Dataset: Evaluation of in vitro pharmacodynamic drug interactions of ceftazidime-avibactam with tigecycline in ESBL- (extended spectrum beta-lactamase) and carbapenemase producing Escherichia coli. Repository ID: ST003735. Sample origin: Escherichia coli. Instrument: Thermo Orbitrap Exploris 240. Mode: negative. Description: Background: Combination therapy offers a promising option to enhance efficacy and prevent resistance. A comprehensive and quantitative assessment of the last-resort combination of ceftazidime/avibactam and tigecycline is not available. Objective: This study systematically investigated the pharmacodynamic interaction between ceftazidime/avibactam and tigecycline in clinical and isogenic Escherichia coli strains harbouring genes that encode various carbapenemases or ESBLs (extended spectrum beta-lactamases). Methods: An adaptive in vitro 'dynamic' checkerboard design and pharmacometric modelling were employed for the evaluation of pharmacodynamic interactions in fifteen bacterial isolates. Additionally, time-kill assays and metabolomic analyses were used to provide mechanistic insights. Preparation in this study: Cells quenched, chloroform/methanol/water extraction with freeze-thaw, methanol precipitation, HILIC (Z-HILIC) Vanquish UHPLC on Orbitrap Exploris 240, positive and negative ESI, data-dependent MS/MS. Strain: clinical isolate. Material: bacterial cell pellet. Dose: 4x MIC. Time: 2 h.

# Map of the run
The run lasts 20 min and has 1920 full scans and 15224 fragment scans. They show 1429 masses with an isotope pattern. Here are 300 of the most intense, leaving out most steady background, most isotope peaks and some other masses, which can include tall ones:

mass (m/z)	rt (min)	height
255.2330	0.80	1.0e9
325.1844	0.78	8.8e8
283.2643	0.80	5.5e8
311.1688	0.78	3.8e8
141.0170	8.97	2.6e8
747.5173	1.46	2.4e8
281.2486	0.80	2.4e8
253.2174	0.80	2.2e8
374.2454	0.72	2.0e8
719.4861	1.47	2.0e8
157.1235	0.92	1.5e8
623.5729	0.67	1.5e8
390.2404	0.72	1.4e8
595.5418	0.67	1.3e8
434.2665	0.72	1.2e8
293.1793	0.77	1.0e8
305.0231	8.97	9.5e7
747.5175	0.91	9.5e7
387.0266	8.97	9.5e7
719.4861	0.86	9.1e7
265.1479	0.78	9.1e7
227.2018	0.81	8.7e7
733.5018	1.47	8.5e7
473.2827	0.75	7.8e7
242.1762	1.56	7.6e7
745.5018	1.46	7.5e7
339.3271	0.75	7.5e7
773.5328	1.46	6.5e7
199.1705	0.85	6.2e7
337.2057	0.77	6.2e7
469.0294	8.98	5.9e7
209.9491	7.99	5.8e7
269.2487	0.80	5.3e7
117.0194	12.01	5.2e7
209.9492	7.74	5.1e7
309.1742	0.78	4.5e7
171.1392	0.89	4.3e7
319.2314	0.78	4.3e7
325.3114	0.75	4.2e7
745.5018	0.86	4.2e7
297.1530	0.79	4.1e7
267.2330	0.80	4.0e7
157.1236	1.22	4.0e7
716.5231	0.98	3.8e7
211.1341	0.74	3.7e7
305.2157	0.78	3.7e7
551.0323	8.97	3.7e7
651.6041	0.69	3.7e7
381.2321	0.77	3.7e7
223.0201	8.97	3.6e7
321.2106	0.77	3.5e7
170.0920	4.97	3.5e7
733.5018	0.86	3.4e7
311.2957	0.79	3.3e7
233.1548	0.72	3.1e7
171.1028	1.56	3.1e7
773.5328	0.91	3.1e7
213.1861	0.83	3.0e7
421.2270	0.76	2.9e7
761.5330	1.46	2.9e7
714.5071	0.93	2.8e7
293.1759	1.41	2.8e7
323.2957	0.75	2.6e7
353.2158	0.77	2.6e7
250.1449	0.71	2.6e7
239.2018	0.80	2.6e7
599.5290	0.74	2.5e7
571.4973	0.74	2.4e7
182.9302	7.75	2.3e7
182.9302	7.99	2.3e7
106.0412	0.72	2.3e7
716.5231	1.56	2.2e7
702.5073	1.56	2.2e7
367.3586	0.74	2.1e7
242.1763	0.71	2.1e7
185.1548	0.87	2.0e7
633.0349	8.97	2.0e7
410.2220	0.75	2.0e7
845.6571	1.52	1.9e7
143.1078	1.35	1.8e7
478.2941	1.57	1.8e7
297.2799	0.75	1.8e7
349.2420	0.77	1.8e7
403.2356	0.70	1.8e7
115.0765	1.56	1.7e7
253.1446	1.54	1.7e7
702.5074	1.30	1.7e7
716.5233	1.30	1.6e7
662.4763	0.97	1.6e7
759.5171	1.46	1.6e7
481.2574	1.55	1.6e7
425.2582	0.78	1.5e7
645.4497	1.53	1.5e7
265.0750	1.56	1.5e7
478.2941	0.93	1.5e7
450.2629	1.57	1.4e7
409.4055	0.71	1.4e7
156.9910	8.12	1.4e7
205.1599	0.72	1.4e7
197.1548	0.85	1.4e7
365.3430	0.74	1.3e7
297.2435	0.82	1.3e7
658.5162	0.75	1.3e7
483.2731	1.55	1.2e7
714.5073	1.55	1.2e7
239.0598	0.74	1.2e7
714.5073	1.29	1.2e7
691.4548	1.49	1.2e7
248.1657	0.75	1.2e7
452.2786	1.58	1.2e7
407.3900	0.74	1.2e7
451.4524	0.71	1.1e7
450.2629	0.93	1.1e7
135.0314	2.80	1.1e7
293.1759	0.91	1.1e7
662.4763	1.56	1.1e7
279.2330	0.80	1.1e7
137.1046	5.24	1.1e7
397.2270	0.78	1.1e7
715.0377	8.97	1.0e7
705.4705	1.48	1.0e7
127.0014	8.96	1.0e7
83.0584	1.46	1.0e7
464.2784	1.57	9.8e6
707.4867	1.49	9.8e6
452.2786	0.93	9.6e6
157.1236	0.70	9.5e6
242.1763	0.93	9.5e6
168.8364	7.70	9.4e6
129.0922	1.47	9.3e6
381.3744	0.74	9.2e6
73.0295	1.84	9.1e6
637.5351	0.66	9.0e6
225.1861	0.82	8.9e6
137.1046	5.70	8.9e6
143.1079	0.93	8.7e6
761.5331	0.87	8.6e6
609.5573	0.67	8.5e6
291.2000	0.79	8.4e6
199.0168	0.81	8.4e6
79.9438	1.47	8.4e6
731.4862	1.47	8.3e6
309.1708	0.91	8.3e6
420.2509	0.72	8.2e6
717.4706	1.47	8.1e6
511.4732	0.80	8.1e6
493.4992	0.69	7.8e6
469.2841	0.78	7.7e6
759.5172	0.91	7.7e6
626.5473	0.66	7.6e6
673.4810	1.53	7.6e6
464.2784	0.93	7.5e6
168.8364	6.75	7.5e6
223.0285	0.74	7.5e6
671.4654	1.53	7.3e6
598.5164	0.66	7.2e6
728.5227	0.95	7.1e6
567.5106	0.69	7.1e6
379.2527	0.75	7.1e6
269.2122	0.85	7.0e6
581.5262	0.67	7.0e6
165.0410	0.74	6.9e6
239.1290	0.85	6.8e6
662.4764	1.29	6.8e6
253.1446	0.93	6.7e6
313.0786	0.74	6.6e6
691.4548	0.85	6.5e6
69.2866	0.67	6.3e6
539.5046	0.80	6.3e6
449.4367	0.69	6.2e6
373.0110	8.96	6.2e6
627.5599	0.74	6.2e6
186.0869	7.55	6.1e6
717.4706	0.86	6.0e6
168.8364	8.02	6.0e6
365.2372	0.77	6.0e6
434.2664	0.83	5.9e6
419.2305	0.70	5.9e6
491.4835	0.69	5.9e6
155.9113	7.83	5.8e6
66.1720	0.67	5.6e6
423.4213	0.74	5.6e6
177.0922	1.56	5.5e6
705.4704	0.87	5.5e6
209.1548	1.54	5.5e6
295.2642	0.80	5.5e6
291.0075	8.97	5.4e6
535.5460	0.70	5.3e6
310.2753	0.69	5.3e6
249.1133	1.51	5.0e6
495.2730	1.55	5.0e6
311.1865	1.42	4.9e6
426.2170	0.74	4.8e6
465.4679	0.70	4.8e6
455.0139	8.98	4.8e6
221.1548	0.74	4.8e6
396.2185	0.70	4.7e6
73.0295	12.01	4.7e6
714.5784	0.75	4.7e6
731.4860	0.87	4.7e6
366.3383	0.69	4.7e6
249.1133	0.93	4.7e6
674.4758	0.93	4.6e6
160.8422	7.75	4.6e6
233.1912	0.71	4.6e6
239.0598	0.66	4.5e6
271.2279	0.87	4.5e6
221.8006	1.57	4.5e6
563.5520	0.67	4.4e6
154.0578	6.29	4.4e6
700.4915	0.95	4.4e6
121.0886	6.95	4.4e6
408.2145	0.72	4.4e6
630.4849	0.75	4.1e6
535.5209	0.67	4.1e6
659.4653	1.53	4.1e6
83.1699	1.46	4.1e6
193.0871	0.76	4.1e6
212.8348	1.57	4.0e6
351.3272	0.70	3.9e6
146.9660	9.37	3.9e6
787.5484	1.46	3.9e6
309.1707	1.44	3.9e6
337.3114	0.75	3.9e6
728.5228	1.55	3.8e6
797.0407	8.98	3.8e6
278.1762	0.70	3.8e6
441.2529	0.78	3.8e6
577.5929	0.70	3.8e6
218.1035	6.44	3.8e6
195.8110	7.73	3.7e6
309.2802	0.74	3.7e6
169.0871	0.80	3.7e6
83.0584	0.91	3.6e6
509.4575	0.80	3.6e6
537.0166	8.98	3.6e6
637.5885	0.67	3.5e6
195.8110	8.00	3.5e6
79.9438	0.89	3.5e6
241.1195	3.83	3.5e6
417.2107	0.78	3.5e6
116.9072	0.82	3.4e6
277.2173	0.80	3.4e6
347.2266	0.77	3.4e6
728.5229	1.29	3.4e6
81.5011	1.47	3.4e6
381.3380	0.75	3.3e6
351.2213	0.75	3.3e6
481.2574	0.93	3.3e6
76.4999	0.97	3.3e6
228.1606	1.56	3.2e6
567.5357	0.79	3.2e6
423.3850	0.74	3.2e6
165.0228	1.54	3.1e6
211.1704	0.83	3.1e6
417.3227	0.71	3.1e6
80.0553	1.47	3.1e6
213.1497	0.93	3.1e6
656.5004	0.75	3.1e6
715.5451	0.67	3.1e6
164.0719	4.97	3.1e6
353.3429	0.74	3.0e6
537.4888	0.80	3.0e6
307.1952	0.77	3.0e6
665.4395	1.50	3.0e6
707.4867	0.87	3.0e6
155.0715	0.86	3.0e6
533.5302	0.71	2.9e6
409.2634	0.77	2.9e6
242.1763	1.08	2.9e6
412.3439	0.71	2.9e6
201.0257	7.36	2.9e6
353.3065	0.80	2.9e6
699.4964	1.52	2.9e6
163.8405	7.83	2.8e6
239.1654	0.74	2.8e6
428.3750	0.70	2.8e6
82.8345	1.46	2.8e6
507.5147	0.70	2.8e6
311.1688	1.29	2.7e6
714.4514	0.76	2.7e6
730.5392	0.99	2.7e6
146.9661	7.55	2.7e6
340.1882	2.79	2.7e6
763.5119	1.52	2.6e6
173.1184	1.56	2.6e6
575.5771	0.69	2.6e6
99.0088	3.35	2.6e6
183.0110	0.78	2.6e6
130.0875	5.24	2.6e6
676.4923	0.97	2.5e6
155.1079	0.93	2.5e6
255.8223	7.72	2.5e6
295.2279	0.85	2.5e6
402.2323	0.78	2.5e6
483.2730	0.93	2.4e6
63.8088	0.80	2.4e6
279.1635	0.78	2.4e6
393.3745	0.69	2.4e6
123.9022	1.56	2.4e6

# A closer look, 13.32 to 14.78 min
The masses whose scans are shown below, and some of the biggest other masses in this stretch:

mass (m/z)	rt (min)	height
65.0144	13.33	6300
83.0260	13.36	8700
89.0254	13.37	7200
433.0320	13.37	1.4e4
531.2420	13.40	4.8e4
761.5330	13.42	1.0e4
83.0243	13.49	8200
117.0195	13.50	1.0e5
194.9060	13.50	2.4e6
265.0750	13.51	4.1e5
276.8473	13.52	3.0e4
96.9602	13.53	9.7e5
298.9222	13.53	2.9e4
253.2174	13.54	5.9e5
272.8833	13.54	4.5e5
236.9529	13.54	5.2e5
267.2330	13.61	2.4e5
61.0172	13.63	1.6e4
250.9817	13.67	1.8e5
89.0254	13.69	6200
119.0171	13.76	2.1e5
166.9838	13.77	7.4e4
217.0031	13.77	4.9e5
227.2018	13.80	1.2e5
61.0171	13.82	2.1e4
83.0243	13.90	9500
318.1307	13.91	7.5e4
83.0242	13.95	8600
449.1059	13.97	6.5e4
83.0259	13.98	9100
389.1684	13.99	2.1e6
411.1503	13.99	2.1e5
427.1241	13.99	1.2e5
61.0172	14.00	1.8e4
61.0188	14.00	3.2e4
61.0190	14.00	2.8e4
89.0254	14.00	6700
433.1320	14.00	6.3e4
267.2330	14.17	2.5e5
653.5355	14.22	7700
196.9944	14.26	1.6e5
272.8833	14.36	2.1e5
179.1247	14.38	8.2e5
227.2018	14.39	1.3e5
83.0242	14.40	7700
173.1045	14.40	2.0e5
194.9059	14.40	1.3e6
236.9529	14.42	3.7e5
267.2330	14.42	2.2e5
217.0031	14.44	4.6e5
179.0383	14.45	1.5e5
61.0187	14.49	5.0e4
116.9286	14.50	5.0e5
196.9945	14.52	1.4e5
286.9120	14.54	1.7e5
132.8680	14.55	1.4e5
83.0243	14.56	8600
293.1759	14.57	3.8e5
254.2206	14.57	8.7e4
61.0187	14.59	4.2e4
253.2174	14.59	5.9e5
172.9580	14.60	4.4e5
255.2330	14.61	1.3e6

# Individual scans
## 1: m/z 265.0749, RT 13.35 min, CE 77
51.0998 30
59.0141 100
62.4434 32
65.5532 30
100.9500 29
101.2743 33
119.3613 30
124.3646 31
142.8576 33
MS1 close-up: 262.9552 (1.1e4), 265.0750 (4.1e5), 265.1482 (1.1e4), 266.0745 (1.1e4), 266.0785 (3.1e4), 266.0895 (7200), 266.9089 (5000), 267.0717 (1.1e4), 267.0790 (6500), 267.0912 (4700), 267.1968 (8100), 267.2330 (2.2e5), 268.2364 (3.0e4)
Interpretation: Best ion formula, uncertain: C10H17O6S-. Some main peaks are unassigned, so the spectrum may be mixed.

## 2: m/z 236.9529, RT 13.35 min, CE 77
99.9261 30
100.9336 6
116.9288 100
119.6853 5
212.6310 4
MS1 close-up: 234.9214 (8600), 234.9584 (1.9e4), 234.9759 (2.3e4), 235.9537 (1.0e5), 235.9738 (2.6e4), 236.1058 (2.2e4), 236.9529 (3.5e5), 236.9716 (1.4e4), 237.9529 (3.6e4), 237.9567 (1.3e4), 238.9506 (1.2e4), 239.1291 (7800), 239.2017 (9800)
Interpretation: Likely inorganic or metal-containing ion. This scan alone may not settle the call.

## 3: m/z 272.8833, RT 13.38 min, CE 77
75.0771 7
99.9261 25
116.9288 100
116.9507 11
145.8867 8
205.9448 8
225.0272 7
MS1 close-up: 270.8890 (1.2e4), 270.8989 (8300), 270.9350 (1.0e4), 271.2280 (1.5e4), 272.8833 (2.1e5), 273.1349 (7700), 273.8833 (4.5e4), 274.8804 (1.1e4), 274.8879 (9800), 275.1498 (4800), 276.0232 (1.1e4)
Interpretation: Likely inorganic or metal-containing ion. This scan alone may not settle the call.

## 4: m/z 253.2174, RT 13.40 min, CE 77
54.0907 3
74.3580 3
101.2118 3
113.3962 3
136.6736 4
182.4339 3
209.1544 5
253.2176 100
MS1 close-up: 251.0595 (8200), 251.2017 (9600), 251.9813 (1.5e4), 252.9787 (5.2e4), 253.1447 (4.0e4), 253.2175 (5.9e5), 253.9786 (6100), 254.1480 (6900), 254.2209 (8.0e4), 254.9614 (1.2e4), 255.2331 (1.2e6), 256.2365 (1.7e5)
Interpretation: Composition C16H29O2-; not identified further. This scan alone may not settle the call.

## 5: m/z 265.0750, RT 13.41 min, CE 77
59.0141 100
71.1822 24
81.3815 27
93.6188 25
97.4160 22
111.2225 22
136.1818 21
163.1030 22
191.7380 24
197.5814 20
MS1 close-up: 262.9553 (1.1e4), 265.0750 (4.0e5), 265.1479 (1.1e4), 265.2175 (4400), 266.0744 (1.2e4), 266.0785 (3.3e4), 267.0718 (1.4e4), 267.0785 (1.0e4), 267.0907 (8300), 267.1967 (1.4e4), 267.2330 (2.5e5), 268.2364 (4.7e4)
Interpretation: Likely formula C10H18O6S ([M-H]-, ion C10H17O6S-). Some main peaks are unassigned, so the spectrum may be mixed.

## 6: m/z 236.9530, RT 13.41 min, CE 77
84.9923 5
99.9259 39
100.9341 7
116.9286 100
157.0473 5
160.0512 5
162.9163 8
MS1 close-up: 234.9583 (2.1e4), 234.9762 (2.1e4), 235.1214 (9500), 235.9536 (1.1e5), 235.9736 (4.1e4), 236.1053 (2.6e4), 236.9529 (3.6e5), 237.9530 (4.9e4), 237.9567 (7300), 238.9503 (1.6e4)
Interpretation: Likely inorganic or metal-containing ion. This scan alone may not settle the call.

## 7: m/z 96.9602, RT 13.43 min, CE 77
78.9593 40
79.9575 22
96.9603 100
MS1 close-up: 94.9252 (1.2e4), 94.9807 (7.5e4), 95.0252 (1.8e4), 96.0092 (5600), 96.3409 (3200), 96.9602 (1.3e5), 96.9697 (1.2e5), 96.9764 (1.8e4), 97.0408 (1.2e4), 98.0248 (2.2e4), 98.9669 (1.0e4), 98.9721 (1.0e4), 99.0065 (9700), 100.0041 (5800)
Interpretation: Best ion formula, uncertain: HO4S-. May be an in-source fragment. The spectrum may be mixed.

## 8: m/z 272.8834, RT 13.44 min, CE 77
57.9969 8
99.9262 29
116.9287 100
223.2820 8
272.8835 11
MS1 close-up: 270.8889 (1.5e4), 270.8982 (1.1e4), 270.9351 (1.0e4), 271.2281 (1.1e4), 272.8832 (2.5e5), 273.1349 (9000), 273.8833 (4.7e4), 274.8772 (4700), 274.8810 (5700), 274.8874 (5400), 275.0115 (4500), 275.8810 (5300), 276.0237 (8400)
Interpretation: Likely inorganic or metal-containing ion.

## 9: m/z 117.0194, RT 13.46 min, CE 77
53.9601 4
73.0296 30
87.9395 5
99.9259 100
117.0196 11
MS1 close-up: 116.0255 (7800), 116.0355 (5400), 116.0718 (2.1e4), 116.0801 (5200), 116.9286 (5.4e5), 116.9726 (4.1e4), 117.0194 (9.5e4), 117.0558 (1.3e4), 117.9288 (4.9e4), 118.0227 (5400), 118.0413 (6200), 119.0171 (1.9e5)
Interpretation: Composition C4H5O4-; not identified further. The spectrum may be mixed.

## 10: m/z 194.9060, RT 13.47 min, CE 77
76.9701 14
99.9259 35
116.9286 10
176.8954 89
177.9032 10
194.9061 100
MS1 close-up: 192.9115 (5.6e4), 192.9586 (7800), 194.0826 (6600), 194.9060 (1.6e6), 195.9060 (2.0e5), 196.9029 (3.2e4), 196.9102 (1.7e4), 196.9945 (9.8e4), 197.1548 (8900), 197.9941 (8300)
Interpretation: Likely inorganic or metal-containing ion.

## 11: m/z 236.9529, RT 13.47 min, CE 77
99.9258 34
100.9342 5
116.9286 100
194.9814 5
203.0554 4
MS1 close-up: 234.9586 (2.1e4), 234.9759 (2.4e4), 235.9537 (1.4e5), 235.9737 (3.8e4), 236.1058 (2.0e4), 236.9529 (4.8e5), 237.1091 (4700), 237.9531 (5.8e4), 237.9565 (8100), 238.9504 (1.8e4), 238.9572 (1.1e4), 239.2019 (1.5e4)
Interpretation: Likely inorganic or metal-containing ion. This scan alone may not settle the call.

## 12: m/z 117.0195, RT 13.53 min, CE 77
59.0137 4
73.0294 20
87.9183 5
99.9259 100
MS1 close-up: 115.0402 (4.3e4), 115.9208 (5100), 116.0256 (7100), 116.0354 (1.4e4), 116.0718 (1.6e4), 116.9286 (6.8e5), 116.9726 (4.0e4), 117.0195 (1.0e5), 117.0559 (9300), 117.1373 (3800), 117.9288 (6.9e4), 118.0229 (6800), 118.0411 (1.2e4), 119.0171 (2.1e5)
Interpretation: Composition C4H5O4-; not identified further. The spectrum may be mixed.

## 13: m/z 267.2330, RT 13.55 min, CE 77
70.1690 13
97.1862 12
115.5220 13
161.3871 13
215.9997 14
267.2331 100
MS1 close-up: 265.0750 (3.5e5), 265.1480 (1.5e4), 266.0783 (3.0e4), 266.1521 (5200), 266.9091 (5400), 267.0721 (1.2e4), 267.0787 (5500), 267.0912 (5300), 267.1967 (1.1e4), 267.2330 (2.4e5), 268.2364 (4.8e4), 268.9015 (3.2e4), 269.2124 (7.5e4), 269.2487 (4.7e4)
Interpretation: Best ion formula, uncertain: C17H31O2-. This scan alone may not settle the call.

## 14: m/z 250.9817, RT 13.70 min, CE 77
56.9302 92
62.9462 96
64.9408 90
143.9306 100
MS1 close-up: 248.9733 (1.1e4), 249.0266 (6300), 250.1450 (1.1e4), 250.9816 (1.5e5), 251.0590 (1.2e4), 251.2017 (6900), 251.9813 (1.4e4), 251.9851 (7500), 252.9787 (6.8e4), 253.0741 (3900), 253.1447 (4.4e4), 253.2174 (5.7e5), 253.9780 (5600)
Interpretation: Likely inorganic or metal-containing ion.

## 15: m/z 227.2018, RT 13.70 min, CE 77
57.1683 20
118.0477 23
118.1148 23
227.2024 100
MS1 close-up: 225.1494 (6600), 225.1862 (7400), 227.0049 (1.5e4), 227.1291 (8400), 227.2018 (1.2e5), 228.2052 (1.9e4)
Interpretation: Best ion formula, uncertain: C14H27O2-. This scan alone may not settle the call.

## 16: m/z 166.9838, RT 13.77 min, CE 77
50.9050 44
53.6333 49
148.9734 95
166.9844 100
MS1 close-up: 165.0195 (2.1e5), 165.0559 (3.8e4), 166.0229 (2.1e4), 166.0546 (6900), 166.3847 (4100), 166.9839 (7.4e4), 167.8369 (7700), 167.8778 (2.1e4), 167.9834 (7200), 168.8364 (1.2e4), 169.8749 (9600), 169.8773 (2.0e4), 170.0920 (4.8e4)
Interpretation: Best ion formula, uncertain: C4H7O3S2-. This scan alone may not settle the call.
Peaks: 148.9734 C4H5O2S2- (H2O lost); 166.9844 C4H7O3S2- (precursor)

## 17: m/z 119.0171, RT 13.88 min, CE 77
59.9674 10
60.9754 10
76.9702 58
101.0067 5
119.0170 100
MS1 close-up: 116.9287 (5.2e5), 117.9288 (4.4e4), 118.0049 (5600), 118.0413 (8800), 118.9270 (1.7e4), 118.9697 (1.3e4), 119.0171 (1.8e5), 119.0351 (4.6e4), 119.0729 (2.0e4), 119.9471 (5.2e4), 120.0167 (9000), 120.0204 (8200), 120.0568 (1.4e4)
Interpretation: Best ion formula, uncertain: C4H7O2S-. Class: Sulfonyls.
Peaks: 60.9754 CHOS- (C3H6O lost); 76.9702 CHO2S- (C3H6 lost); 101.0067 C4H5OS- (H2O lost); 119.0170 C4H7O2S- (precursor)

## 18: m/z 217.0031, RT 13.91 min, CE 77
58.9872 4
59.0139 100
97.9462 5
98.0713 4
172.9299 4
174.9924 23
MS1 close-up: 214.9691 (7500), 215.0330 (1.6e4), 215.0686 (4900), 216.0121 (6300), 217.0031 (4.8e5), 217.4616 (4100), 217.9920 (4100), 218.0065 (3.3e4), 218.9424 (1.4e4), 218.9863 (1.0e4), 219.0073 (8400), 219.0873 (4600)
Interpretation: Mass differences fit C2H2O to 174.9924. Formula candidates: C4H11O6P2-, score 0.48. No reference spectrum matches.

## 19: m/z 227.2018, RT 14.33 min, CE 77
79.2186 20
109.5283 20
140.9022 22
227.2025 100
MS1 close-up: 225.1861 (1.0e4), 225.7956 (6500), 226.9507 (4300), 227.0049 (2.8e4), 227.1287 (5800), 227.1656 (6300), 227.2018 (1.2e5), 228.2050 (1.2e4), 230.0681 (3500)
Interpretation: Best ion formula, uncertain: C14H27O2-. This scan alone may not settle the call.

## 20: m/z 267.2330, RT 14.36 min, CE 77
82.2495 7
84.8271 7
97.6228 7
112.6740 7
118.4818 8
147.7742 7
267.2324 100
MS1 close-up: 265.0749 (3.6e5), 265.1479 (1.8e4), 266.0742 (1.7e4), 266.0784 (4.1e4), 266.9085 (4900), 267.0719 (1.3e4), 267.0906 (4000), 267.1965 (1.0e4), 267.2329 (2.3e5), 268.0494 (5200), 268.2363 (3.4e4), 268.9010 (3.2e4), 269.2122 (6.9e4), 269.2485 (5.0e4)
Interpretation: Best ion formula, uncertain: C17H31O2-. This scan alone may not settle the call.

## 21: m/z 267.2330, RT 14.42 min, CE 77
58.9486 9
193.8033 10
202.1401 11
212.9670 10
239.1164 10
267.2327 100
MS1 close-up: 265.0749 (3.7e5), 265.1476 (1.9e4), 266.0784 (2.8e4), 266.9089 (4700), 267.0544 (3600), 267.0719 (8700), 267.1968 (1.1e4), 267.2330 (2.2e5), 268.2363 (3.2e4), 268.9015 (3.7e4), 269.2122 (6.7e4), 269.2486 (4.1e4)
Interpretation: Best ion formula, uncertain: C17H31O2-.

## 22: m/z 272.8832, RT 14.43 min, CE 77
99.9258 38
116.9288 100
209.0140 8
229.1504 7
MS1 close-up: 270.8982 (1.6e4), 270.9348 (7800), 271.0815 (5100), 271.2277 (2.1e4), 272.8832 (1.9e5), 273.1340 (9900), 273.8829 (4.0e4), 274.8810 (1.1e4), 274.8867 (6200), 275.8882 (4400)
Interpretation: Likely inorganic or metal-containing ion.

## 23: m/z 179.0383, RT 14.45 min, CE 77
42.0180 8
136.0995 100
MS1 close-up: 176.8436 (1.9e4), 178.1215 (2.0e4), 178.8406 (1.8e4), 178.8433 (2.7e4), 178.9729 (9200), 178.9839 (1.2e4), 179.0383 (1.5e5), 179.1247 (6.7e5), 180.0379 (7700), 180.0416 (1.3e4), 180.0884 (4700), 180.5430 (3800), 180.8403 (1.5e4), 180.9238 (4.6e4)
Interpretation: Best ion formula, uncertain: C6H11O4S-. This ion alone may not settle the call. Some main peaks are unassigned, so the spectrum may be mixed. The spectrum may be mixed.

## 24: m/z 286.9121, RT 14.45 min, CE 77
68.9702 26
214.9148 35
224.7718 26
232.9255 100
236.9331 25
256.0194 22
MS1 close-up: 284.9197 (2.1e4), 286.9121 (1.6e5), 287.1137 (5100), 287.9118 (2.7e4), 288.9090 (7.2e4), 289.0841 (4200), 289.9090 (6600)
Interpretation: Likely inorganic or metal-containing ion.

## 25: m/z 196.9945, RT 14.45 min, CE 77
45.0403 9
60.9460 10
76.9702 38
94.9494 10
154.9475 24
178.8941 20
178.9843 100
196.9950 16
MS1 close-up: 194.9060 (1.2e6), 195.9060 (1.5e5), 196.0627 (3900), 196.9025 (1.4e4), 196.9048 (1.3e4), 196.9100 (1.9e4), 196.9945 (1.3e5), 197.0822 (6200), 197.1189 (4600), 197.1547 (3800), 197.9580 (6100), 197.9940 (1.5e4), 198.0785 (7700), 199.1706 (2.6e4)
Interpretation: Likely inorganic or metal-containing ion.

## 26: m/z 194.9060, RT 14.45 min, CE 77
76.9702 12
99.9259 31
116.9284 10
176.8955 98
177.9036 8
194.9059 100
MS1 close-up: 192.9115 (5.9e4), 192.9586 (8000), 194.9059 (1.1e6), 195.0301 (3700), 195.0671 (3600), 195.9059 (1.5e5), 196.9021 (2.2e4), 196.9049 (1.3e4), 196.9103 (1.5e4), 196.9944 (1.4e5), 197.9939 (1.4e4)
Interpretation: Likely inorganic or metal-containing ion.

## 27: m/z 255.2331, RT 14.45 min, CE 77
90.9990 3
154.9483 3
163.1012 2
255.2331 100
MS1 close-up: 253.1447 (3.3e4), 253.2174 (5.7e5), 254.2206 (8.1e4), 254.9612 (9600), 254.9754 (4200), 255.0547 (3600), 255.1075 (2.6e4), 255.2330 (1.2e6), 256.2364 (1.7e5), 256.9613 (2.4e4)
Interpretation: Best ion formula, uncertain: C16H31O2-. May be an in-source fragment.

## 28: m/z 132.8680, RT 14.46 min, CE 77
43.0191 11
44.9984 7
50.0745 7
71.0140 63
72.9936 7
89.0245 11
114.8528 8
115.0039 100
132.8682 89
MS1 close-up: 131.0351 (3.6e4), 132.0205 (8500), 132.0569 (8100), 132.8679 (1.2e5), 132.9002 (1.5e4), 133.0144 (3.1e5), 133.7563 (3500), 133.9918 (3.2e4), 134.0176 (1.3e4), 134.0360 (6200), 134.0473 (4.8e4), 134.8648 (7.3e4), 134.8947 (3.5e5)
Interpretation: Formula: undetermined. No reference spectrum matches. The spectrum may be mixed.

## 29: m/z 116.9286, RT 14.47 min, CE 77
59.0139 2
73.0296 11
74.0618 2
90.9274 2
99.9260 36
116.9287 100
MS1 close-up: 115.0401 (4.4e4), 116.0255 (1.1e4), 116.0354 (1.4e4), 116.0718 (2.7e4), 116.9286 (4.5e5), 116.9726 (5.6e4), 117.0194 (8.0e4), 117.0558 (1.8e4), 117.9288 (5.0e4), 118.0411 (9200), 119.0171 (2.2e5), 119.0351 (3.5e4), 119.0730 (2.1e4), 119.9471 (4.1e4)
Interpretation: Formula: undetermined. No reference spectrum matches.

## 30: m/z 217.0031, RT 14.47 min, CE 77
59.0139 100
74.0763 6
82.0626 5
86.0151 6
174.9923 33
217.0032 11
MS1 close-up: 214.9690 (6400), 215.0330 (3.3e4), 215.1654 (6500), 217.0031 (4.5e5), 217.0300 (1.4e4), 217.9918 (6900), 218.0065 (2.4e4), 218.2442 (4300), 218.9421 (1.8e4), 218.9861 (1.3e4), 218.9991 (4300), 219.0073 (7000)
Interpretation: Mass differences fit C2H2O to 174.9923. Formula: undetermined. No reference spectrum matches.

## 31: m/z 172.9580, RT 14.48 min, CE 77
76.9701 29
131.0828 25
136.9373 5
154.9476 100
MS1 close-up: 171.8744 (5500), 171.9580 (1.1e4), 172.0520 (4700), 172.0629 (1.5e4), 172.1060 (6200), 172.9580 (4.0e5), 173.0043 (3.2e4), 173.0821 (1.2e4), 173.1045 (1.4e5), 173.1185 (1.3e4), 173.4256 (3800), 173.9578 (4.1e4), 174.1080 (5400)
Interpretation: Composition C2H5O5S2-; not identified further. This scan alone may not settle the call.
Peaks: 76.9701 CHO2S- (CH4O3S lost); 136.9373 C2HO3S2- (2 H2O lost); 154.9476 C2H3O4S2- (H2O lost)

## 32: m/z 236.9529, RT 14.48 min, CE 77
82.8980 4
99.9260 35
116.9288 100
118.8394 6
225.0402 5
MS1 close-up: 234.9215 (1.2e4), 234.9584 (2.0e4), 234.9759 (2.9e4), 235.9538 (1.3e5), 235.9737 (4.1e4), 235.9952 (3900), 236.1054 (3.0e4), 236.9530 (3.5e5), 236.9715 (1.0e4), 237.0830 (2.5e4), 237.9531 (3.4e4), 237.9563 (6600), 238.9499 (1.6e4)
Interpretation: Likely inorganic or metal-containing ion. This scan alone may not settle the call.

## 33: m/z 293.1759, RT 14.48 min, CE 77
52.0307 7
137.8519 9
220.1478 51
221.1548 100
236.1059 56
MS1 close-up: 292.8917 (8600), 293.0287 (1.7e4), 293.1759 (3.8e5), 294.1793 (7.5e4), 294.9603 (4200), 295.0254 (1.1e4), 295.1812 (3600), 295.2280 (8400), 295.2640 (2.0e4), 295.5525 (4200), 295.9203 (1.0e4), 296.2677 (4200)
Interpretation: Formula candidates: C17H25O4-, score 0.87. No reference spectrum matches.

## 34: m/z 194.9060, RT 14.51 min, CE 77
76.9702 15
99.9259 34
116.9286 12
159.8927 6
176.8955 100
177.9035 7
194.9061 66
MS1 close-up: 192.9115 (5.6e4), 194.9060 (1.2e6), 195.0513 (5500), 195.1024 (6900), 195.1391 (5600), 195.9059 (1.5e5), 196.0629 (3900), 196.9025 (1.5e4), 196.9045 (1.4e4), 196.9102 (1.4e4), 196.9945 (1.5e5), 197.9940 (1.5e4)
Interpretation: Likely inorganic or metal-containing ion.

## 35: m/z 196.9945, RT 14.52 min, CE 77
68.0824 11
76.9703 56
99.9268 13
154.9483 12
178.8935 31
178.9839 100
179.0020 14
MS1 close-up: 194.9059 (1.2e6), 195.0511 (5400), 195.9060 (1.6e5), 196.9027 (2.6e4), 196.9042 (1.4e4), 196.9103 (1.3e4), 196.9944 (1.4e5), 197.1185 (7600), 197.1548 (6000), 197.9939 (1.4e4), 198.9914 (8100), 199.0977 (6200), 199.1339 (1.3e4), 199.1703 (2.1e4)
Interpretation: Likely inorganic or metal-containing ion.

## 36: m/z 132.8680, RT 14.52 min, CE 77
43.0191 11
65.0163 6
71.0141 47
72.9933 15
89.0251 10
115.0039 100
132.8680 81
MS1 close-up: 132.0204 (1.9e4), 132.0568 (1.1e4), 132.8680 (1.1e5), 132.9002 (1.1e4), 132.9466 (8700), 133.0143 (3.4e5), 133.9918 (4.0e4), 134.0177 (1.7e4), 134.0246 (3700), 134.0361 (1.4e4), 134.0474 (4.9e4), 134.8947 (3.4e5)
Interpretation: Formula: undetermined. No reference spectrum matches. The spectrum may be mixed.

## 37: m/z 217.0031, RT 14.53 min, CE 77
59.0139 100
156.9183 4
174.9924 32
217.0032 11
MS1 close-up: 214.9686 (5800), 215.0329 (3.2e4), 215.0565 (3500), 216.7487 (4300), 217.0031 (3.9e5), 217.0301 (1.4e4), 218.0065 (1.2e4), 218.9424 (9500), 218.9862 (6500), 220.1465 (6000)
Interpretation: Mass differences fit C2H2O to 174.9924. Formula: undetermined. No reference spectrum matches.

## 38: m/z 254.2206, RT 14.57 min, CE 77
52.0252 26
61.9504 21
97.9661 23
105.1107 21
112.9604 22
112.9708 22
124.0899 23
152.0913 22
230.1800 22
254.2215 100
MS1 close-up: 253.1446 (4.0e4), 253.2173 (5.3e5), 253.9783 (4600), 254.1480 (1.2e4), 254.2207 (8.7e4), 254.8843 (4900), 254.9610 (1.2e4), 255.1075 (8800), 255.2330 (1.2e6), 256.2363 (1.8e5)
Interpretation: Best ion formula, uncertain: C16H29O2-. The selected precursor is its M+1 isotope peak.

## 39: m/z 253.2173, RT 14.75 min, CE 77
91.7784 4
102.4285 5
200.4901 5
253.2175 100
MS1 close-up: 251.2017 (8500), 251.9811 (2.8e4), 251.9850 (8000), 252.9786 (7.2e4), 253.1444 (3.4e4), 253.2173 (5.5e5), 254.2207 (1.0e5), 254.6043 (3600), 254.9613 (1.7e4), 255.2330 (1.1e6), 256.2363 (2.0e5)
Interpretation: Composition C16H29O2-; not identified further. This scan alone may not settle the call.

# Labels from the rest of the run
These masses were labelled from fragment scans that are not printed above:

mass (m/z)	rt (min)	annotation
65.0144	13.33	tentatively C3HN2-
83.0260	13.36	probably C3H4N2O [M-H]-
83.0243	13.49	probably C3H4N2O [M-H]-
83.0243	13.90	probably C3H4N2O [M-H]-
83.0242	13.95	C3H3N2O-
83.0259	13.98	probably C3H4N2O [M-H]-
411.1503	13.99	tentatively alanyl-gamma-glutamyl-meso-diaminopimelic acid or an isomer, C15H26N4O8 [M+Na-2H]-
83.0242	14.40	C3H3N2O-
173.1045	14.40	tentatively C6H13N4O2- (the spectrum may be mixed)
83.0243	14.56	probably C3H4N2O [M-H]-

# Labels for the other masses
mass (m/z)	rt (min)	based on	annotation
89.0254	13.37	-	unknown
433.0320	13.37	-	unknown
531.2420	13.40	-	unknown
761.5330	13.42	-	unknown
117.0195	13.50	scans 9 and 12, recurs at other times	probably C4H5O4- (the spectrum may be mixed) (perhaps background, or a peak's tail)
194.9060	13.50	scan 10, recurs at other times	probably an inorganic or metal-containing ion (perhaps background, or a peak's tail)
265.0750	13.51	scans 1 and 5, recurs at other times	probably C10H18O6S [M-H]- (the spectrum may be mixed) (perhaps background, or a peak's tail)
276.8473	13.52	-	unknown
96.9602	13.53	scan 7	tentatively HO4S- (the spectrum may be mixed)
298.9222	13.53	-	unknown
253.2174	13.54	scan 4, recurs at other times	probably C16H29O2- (perhaps background, or a peak's tail)
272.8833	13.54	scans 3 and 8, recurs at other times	probably an inorganic or metal-containing ion (perhaps background, or a peak's tail)
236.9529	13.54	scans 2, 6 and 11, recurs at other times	probably an inorganic or metal-containing ion (perhaps background, or a peak's tail)
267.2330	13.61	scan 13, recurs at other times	tentatively C17H31O2- (perhaps background, or a peak's tail)
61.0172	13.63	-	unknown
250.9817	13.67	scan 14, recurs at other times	probably an inorganic or metal-containing ion (perhaps background, or a peak's tail)
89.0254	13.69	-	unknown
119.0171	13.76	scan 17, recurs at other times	tentatively C4H7O2S- (perhaps background, or a peak's tail)
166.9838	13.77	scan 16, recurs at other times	tentatively C4H7O3S2- (perhaps background, or a peak's tail)
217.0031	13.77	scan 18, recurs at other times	unknown (perhaps background, or a peak's tail)
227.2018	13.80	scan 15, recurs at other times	tentatively C14H27O2- (perhaps background, or a peak's tail)
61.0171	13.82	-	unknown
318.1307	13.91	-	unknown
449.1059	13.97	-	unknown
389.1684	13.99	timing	probably [M-H]- of the molecule that gives 411.1503 (C15H26N4O8)
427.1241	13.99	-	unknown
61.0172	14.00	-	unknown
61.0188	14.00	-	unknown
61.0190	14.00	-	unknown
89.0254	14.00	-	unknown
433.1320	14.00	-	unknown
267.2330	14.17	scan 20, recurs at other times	tentatively C17H31O2- (perhaps background, or a peak's tail)
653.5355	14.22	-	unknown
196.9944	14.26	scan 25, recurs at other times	probably an inorganic or metal-containing ion (perhaps background, or a peak's tail)
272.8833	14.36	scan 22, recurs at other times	probably an inorganic or metal-containing ion (perhaps background, or a peak's tail)
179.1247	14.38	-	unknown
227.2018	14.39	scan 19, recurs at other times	tentatively C14H27O2- (perhaps background, or a peak's tail)
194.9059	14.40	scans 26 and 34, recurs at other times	probably an inorganic or metal-containing ion (perhaps background, or a peak's tail)
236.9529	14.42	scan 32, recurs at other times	probably an inorganic or metal-containing ion (perhaps background, or a peak's tail)
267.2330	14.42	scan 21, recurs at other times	tentatively C17H31O2- (perhaps background, or a peak's tail)
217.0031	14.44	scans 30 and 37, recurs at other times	unknown (perhaps background, or a peak's tail)
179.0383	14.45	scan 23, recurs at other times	tentatively C6H11O4S- (the spectrum may be mixed) (perhaps background, or a peak's tail)
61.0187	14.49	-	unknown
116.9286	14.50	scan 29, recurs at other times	unknown (perhaps background, or a peak's tail)
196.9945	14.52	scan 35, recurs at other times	probably an inorganic or metal-containing ion (perhaps background, or a peak's tail)
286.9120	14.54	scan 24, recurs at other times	probably an inorganic or metal-containing ion (perhaps background, or a peak's tail)
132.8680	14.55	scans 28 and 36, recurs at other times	unknown (perhaps background, or a peak's tail)
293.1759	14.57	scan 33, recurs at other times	unknown (perhaps background, or a peak's tail)
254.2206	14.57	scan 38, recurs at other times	perhaps an isotope peak of C16H29O2- (perhaps background, or a peak's tail)
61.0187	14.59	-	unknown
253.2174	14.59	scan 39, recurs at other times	probably C16H29O2- (perhaps background, or a peak's tail)
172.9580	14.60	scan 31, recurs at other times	probably C2H5O5S2- (perhaps background, or a peak's tail)
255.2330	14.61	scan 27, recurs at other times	tentatively C16H31O2- (perhaps background, or a peak's tail)

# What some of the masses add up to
- At 13.99 min, 2 masses probably come from one molecule, tentatively alanyl-gamma-glutamyl-meso-diaminopimelic acid or an isomer (C15H26N4O8): 411.1503 [M+Na-2H]- and 389.1684 [M-H]-.